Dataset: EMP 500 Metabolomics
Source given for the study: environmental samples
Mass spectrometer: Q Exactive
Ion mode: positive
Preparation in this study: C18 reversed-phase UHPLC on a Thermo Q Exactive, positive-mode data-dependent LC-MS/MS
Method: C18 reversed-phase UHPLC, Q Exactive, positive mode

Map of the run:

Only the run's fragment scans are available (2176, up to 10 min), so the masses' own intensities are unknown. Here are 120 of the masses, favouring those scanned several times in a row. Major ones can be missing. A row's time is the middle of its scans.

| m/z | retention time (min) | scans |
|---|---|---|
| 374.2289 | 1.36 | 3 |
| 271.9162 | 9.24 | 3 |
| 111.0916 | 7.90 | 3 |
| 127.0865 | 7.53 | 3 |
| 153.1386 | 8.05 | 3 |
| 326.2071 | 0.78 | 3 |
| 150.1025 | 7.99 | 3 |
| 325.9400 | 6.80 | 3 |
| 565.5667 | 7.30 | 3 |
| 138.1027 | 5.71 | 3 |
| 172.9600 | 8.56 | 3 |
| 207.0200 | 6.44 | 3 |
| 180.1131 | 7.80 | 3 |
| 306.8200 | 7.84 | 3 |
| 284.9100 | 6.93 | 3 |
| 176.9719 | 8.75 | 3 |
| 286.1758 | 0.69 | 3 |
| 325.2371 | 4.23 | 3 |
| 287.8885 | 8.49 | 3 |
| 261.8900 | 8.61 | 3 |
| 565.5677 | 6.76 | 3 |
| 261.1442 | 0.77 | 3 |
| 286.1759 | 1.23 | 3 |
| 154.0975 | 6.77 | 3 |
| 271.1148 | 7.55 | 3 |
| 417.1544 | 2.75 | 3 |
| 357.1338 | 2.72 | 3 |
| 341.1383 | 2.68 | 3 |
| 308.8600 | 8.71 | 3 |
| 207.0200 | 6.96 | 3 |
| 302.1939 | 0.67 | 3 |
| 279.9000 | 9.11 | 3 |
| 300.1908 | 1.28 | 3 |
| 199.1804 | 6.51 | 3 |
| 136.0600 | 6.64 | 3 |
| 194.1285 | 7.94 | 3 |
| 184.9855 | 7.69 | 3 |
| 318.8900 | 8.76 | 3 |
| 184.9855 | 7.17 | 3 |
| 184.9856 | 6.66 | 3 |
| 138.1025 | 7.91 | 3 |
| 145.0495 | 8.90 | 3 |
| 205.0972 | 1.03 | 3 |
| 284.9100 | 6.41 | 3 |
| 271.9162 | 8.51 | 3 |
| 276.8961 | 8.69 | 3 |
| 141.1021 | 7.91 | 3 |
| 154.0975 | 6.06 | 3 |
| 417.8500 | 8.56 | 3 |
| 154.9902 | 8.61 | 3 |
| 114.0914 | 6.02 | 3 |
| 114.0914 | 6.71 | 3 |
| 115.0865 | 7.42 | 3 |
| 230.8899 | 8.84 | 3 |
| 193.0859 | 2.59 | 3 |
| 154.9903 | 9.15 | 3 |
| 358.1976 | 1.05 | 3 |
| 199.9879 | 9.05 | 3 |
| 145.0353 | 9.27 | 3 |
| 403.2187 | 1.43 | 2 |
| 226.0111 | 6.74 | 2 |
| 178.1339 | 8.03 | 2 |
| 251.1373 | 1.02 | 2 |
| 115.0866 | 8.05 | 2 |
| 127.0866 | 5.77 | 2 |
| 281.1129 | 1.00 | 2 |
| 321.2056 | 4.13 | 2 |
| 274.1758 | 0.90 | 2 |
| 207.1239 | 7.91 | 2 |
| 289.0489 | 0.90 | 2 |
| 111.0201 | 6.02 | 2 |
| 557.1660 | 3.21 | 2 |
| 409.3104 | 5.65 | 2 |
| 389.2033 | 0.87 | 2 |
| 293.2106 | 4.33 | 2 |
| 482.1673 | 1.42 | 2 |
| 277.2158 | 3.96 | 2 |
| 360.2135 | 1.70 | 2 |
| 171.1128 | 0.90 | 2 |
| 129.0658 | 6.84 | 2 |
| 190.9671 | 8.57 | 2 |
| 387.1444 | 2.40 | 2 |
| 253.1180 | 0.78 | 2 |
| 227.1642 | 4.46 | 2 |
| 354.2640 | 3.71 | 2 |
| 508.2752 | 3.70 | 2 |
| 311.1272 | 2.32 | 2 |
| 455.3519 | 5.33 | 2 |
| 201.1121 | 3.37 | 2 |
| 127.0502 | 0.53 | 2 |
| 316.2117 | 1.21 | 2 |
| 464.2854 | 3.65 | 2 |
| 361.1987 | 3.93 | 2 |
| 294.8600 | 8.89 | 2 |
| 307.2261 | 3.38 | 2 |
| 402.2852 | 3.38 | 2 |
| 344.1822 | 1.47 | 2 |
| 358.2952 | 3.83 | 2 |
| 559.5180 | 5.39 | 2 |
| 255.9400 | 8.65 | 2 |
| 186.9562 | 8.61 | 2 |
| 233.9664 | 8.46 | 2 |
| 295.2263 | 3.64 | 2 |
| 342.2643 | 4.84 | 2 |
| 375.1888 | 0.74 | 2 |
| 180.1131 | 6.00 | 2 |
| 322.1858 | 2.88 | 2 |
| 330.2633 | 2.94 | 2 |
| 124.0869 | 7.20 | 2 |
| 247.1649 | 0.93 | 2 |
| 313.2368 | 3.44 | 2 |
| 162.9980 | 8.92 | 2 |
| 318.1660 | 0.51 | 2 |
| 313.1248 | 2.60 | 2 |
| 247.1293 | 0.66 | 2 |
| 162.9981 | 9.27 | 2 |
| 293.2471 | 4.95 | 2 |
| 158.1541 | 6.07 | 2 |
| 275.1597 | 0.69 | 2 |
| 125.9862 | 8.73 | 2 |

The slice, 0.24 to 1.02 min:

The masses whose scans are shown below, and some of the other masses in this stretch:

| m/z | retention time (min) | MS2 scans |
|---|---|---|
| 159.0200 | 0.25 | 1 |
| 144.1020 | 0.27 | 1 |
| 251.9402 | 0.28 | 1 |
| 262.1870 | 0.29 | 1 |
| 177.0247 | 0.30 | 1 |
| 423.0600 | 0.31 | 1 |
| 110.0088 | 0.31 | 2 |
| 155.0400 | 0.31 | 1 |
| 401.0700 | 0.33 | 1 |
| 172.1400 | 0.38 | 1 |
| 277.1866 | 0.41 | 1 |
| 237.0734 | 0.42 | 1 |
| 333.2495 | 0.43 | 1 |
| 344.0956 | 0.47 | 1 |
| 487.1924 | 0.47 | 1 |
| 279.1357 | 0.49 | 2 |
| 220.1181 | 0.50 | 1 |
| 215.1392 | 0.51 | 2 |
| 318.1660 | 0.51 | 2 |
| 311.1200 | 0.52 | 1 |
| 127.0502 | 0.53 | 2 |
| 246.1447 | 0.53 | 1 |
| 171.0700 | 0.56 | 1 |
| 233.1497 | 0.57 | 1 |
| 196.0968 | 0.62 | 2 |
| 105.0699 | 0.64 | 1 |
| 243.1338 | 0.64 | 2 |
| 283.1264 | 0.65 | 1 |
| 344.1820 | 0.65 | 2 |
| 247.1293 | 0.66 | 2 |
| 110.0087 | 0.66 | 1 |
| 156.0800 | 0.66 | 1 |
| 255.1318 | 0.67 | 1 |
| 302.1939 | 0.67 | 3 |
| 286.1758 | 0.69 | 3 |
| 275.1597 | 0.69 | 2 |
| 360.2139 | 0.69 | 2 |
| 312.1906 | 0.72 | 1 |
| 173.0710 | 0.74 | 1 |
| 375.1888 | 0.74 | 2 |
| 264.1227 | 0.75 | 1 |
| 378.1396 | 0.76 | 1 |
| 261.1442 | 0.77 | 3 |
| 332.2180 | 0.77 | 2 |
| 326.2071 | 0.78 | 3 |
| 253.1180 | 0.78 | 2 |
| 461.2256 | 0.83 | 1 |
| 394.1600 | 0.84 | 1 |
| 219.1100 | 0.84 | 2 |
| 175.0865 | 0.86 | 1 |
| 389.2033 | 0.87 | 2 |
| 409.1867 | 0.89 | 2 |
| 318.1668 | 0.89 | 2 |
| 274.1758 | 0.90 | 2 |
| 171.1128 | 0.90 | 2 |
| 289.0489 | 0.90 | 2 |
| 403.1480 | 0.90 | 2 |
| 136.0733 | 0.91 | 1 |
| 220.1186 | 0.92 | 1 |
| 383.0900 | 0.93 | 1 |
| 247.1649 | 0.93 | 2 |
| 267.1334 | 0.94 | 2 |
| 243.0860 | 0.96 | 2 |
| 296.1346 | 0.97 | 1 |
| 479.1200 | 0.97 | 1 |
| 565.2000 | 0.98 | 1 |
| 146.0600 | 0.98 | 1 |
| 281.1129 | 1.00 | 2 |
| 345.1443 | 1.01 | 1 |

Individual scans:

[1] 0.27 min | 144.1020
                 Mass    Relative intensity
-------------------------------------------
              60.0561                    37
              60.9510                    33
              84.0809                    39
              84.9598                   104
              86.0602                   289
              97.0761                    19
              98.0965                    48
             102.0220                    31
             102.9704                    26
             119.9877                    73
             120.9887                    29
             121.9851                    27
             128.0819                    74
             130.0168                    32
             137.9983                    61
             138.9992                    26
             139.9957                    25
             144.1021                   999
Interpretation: Composition C7H14NO2+; not identified further. Estimated probability 0.99.
Peak formulas, by exact mass:
144.1021 C7H14NO2+ precursor
98.0965 C6H12N+
86.0602 C4H8NO+
84.0809 C5H10N+

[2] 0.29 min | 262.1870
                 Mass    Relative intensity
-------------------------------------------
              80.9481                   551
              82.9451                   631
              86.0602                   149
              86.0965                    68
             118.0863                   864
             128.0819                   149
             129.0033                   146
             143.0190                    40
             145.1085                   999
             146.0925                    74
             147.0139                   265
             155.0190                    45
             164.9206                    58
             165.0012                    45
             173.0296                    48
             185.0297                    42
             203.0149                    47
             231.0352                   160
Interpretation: By mass alone: 146.0925 C5H12N3O2+, 145.1085 C5H13N4O+, 128.0819 C5H10N3O+.

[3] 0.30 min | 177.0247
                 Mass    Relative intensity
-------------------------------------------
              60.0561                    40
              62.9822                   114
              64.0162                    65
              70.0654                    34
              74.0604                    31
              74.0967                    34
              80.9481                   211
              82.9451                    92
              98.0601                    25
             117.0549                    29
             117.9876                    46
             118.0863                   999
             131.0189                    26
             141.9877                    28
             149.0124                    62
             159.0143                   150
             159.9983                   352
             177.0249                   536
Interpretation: Neutral losses: NH3 to 159.9983, H2O to 159.0143.

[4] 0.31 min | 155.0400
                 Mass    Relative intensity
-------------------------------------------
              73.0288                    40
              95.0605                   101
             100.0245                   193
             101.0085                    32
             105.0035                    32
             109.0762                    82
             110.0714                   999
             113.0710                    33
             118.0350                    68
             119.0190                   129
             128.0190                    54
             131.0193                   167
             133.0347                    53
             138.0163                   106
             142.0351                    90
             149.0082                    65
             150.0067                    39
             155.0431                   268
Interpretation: Neutral losses: 2 H2O to 119.0190. By mass alone: 95.0605 C5H7N2+.

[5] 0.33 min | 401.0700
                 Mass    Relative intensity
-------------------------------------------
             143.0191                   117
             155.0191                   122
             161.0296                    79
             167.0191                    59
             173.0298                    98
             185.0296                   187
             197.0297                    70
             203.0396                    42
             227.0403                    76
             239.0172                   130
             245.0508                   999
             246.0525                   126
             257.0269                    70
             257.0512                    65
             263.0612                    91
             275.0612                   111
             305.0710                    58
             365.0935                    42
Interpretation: Neutral losses: C6H10O5 to 239.0172. Formula candidates: C10H18N4O11P+, score 0.25.

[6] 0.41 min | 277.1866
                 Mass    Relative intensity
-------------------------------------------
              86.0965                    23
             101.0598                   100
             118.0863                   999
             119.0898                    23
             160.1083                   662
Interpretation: Ion formula probably C11H25N4O4+. This ion alone may not settle the call. Estimated probability 0.73.
Peak formulas, by exact mass:
160.1083 C6H14N3O2+
118.0863 C5H12NO2+
101.0598 C5H9O2+

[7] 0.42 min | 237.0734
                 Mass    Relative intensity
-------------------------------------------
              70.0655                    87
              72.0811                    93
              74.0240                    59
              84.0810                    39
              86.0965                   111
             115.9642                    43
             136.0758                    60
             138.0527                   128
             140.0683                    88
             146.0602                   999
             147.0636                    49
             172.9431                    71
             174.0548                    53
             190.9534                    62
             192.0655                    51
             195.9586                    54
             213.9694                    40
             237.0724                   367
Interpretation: By mass alone: 86.0965 C5H12N+, 74.0240 C2H4NO2+, 72.0811 C4H10N+, 70.0655 C4H8N+.

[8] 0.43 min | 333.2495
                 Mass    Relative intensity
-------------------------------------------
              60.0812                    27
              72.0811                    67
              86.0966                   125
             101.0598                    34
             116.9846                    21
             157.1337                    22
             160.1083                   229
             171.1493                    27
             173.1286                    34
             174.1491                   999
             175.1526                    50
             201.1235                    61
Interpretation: By mass alone: 160.1083 C6H14N3O2+, 86.0966 C5H12N+, 72.0811 C4H10N+. Formula candidates: C15H33N4O4+, score 0.19.

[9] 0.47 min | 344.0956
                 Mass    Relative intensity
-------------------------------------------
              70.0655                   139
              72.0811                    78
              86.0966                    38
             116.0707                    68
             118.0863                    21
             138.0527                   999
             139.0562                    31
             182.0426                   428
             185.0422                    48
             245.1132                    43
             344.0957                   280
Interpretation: Neutral losses: C6H10O5 to 182.0426. By mass alone: 116.0707 C5H10NO2+, 72.0811 C4H10N+, 70.0655 C4H8N+.

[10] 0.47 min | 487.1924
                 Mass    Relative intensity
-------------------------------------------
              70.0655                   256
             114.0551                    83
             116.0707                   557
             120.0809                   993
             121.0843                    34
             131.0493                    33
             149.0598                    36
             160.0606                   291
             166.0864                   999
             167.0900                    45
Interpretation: Formula candidates: C21H31N2O11+, score 0.73. Assuming C21H31N2O11+: fragments: 166.0864 C9H12NO2+, 160.0606 C6H10NO4+, 120.0809 C8H10N+, 116.0707 C5H10NO2+, 114.0551 C5H8NO2+, 70.0655 C4H8N+.

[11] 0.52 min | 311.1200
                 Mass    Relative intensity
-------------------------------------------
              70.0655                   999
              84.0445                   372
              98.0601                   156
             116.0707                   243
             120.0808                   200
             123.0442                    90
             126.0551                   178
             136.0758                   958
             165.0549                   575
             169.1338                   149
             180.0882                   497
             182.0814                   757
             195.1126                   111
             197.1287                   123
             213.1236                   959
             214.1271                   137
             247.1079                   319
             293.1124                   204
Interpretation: By mass alone: 169.1338 C9H17N2O+, 136.0758 C8H10NO+, 126.0551 C6H8NO2+, 123.0442 C7H7O2+, 120.0808 C8H10N+, 116.0707 C5H10NO2+, 98.0601 C5H8NO+, 84.0445 C4H6NO+, 70.0655 C4H8N+. Commonly read as 136.0758 (tyrosine immonium), 120.0808 (phenylalanine immonium), 84.0445 (glutamate or glutamine fragment), though other structures fit.

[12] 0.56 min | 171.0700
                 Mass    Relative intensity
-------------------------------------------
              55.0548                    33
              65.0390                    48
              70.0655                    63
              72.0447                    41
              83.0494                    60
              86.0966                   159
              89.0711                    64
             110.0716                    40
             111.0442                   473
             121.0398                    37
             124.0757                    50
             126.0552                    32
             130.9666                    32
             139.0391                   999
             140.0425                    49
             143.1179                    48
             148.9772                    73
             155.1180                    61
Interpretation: By mass alone: 70.0655 C4H8N+.

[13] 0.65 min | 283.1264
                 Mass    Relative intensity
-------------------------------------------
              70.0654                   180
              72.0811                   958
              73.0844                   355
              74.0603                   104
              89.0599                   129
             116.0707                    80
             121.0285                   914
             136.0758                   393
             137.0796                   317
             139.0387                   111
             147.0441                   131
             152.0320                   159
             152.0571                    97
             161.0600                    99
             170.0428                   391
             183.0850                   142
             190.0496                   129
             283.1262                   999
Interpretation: Composition C11H20N2NaO5+; not identified further. This ion alone may not settle the call. Estimated probability 0.91.
Peak formulas, by exact mass:
283.1262 C11H20N2NaO5+ precursor
170.0428 C5H9NNaO4+
161.0600 C10H9O2+
152.0320 C5H7NNaO3+
147.0441 C9H7O2+
139.0387 C7H7O3+
136.0758 C8H10NO+
121.0285 C7H5O2+
116.0707 C5H10NO2+
89.0599 C4H9O2+
74.0603 C3H8NO+
72.0811 C4H10N+
70.0654 C4H8N+

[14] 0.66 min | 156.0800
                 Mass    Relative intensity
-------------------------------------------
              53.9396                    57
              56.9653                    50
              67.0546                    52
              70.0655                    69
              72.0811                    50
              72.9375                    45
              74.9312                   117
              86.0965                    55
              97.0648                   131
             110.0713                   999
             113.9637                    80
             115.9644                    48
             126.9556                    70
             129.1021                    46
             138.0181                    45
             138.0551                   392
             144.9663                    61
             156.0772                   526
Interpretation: By mass alone: 67.0546 C5H7+.

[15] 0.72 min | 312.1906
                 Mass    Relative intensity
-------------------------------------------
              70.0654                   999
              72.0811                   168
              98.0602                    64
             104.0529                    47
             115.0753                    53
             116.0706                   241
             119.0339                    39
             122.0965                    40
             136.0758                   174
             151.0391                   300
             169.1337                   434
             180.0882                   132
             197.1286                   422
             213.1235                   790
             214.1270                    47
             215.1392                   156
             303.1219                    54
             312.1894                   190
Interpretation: Level 3: C15H25N3O4 | [M+H]+ | Val-pro-pro or isomer | N1(C(=O)C2CCCN2C(=O)C(N)C(C)C)CCCC1C(=O)O. Belongs to Organic Polymers / Polypeptides.
Peak formulas, by exact mass:
312.1894 C15H26N3O4+ precursor
213.1235 C10H17N2O3+
197.1286 C10H17N2O2+
169.1337 C9H17N2O+
116.0706 C5H10NO2+
72.0811 C4H10N+
70.0654 C4H8N+

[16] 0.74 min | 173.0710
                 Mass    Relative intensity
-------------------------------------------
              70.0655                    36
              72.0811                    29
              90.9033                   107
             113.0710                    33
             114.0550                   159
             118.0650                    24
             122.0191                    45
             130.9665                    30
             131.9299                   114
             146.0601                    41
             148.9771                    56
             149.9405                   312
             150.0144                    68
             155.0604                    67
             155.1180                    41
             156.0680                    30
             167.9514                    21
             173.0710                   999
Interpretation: Ion formula probably C10H9N2O+. This ion alone may not settle the call.

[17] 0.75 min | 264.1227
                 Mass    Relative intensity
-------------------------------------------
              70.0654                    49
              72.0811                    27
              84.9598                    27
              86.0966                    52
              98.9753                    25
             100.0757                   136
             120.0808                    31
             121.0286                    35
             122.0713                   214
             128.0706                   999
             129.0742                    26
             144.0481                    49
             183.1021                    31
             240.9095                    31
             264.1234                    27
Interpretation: Ion C14H18NO4+, likely [M+H]+ of C14H17NO4; structure open. Estimated probability 0.94.
Peak formulas, by exact mass:
264.1234 C14H18NO4+ precursor
128.0706 C6H10NO2+
100.0757 C5H10NO+
86.0966 C5H12N+
70.0654 C4H8N+
Chance of each structure for C14H17NO4 [M+H]+:
O=C(CCN1CCCC1C(=O)O)c1ccccc1O: 0.31
O=C(O)C(CN1CCCC1C(=O)O)c1ccccc1 (in silico): 0.03
something else: 0.66

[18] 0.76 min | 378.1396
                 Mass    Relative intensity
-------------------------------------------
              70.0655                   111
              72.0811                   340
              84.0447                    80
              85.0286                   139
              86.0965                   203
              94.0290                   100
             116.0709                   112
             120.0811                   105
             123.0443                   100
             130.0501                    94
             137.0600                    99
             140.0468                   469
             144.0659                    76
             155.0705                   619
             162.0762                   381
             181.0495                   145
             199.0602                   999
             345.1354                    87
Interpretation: Composition C15H24NO10+; not identified further. Estimated probability 1.00. Likely class: Tannins.
Peak formulas, by exact mass:
199.0602 C9H11O5+
181.0495 C9H9O4+
162.0762 C6H12NO4+
155.0705 C8H11O3+
140.0468 C7H8O3+•
137.0600 C8H9O2+
123.0443 C7H7O2+
85.0286 C4H5O2+

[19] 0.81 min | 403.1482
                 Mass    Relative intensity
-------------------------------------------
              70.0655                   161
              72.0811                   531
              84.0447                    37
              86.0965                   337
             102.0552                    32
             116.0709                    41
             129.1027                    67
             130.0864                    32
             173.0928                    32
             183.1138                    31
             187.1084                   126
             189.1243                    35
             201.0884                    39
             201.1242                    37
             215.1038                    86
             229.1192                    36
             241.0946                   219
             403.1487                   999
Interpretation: Neutral losses: C6H10O5 to 241.0946. By mass alone: 130.0864 C6H12NO2+, 129.1027 C6H13N2O+, 116.0709 C5H10NO2+, 102.0552 C4H8NO2+, 86.0965 C5H12N+, 84.0447 C4H6NO+, 72.0811 C4H10N+, 70.0655 C4H8N+. Commonly read as 86.0965 (leucine or isoleucine immonium), 70.0655 (proline immonium), though other structures fit. Formula candidates: C13H28N2O10P+, score 0.27.

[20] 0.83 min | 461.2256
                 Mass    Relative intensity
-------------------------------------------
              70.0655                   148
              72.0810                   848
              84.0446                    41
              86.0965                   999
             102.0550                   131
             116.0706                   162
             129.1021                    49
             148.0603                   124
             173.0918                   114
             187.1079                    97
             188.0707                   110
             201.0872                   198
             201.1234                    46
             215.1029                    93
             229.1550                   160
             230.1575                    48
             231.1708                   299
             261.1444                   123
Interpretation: Ion C19H33N4O9+, likely [M+H]+ of C19H32N4O9; structure open. Estimated probability 0.92.
Peak formulas, by exact mass:
261.1444 C11H21N2O5+
231.1708 C11H23N2O3+
229.1550 C11H21N2O3+
215.1029 C9H15N2O4+
201.1234 C9H17N2O3+
201.0872 C8H13N2O4+
188.0707 C11H10NO2+
187.1079 C8H15N2O3+
173.0918 C7H13N2O3+
148.0603 C5H10NO4+
129.1021 C6H13N2O+
116.0706 C5H10NO2+
102.0550 C4H8NO2+
86.0965 C5H12N+
84.0446 C4H6NO+
72.0810 C4H10N+
70.0655 C4H8N+

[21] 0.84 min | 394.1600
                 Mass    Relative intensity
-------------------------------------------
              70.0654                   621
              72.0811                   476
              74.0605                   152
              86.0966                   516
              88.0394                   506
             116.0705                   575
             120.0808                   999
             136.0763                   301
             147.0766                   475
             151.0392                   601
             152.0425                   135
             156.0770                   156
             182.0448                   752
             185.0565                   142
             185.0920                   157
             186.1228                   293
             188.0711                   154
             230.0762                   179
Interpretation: [M+H]+ of C18H23N3O7; a weak lead is Asp-Tyr-Pro, NC(CC(=O)O)C(=O)NC(Cc1ccc(O)cc1)C(=O)N1CCCC1C(=O)O or something close to it. Estimated probability 0.52. Likely class: Carboxylic acids and derivatives. This scan alone may not settle the call.
Peak formulas, by exact mass:
230.0762 C8H12N3O5+
188.0711 C11H10NO2+
185.0920 C8H13N2O3+
185.0565 C7H9N2O4+
182.0448 C8H8NO4+
156.0770 C6H10N3O2+
151.0392 C8H7O3+
147.0766 C5H11N2O3+
136.0763 C8H10NO+
120.0808 C8H10N+
116.0705 C5H10NO2+
88.0394 C3H6NO2+
86.0966 C5H12N+
74.0605 C3H8NO+
72.0811 C4H10N+
70.0654 C4H8N+

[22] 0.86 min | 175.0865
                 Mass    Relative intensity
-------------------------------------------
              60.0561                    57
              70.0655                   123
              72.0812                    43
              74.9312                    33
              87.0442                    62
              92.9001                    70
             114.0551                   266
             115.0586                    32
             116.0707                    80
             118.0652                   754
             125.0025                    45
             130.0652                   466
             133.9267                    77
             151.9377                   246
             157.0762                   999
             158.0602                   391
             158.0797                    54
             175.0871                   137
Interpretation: Ion C10H11N2O+, likely [M+H]+ of C10H10N2O; structure open. Estimated probability 0.95.
Peak formulas, by exact mass:
175.0871 C10H11N2O+ precursor
158.0602 C10H8NO+
157.0762 C10H9N2+
130.0652 C9H8N+
118.0652 C8H8N+
70.0655 C4H8N+
Chance of each structure for C10H10N2O [M+H]+:
2-amino-1-(1H-indol-3-yl)ethanone, NCC(=O)c1c[nH]c2ccccc12: 0.33
something else: 0.67

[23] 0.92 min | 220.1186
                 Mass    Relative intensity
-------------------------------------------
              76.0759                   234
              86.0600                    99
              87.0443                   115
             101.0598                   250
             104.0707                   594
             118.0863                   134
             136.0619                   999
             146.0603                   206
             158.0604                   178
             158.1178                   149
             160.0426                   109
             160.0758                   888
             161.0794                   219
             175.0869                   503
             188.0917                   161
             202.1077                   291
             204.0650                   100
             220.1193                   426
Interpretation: Neutral losses: H2O to 202.1077, CH4O to 188.0917. By mass alone: 158.1178 C8H16NO2+, 136.0619 C5H6N5+, 118.0863 C5H12NO2+, 104.0707 C4H10NO2+, 101.0598 C5H9O2+, 87.0443 C4H7O2+, 86.0600 C4H8NO+, 76.0759 C3H10NO+. Commonly read as 136.0619 (protonated adenine), though other structures fit.

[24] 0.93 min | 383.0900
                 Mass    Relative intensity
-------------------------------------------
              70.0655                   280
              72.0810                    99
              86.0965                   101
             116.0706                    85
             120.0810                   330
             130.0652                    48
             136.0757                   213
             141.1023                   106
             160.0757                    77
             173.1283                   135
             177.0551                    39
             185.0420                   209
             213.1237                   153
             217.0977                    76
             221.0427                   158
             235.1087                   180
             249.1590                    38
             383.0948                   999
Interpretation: By mass alone: 130.0652 C9H8N+, 120.0810 C8H10N+, 116.0706 C5H10NO2+, 86.0965 C5H12N+, 72.0810 C4H10N+, 70.0655 C4H8N+. Commonly read as 120.0810 (phenylalanine immonium), 86.0965 (leucine or isoleucine immonium), 70.0655 (proline immonium), though other structures fit. Formula candidates: C16H19N2O7S+, score 0.39.

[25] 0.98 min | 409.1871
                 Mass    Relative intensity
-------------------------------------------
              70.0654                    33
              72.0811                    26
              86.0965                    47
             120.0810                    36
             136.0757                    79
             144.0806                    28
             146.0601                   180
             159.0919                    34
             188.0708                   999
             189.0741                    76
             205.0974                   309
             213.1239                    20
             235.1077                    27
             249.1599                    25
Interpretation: Composition C22H25N4O4+; not identified further. Estimated probability 0.98.
Peak formulas, by exact mass:
205.0974 C11H13N2O2+
188.0708 C11H10NO2+
146.0601 C9H8NO+
136.0757 C8H10NO+
86.0965 C5H12N+

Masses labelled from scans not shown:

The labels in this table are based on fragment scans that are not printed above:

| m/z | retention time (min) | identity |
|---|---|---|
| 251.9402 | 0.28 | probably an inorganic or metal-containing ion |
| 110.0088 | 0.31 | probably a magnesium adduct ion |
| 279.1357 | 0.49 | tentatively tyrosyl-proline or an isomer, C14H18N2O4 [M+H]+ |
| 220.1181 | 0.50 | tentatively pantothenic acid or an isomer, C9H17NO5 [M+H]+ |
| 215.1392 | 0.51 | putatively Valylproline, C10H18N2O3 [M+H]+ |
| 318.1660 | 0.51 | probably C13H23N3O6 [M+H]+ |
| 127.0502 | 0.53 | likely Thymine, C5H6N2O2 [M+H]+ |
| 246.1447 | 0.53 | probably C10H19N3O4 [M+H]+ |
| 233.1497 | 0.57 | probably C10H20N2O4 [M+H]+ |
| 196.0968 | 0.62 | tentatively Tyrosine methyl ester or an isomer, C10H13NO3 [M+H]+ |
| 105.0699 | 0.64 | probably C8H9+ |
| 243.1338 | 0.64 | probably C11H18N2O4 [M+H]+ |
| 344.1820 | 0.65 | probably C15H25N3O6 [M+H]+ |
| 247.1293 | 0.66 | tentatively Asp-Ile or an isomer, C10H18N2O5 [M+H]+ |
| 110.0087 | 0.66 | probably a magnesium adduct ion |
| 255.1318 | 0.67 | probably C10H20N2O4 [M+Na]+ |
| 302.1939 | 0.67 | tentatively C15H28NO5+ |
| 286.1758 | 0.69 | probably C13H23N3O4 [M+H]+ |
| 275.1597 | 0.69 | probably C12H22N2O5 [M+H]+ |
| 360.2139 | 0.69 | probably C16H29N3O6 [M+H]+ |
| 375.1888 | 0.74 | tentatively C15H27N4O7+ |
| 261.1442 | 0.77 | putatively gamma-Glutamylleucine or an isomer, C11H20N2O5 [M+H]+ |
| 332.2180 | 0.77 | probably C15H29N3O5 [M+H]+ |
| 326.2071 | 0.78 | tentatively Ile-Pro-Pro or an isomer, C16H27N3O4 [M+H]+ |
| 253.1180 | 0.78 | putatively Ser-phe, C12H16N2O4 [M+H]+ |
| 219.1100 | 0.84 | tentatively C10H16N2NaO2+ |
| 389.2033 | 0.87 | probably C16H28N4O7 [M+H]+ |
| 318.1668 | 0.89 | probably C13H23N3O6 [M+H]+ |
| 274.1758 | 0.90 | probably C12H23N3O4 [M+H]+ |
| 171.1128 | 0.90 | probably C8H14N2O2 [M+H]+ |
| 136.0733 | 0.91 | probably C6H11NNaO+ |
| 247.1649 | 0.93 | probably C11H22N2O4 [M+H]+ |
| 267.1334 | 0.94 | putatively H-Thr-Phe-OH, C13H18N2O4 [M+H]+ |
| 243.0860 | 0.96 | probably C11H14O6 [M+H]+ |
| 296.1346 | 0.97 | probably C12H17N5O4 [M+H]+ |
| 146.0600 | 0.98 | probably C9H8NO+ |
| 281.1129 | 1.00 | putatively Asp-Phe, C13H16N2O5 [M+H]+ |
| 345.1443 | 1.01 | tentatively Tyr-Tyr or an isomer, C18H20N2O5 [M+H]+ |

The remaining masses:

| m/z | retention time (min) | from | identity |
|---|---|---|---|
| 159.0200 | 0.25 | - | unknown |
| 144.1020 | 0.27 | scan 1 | C7H14NO2+ |
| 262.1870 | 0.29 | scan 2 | unknown |
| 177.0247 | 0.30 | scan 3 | unknown |
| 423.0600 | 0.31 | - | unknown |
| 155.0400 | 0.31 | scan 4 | unknown |
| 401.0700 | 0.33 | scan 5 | unknown |
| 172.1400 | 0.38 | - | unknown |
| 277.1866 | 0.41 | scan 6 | tentatively C11H25N4O4+ |
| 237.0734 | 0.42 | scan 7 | unknown |
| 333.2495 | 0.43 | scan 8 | unknown |
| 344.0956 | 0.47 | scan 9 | unknown |
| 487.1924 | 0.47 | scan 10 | unknown |
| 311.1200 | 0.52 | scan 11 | unknown |
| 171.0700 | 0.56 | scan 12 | unknown |
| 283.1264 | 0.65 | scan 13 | probably C11H20N2NaO5+ |
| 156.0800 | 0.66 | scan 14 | unknown |
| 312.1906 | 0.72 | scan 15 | tentatively Val-pro-pro or an isomer, C15H25N3O4 [M+H]+ |
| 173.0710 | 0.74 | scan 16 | tentatively C10H9N2O+ |
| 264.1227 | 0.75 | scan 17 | probably C14H17NO4 [M+H]+ |
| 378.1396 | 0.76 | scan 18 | C15H24NO10+ |
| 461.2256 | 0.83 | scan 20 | probably C19H32N4O9 [M+H]+ |
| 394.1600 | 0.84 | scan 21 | tentatively Asp-Tyr-Pro or an isomer, C18H23N3O7 [M+H]+ |
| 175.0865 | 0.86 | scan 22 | probably C10H10N2O [M+H]+ |
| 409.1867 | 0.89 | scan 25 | C22H25N4O4+ |
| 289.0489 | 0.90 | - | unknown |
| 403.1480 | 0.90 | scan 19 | unknown |
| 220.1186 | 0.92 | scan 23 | unknown |
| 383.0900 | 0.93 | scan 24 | unknown |
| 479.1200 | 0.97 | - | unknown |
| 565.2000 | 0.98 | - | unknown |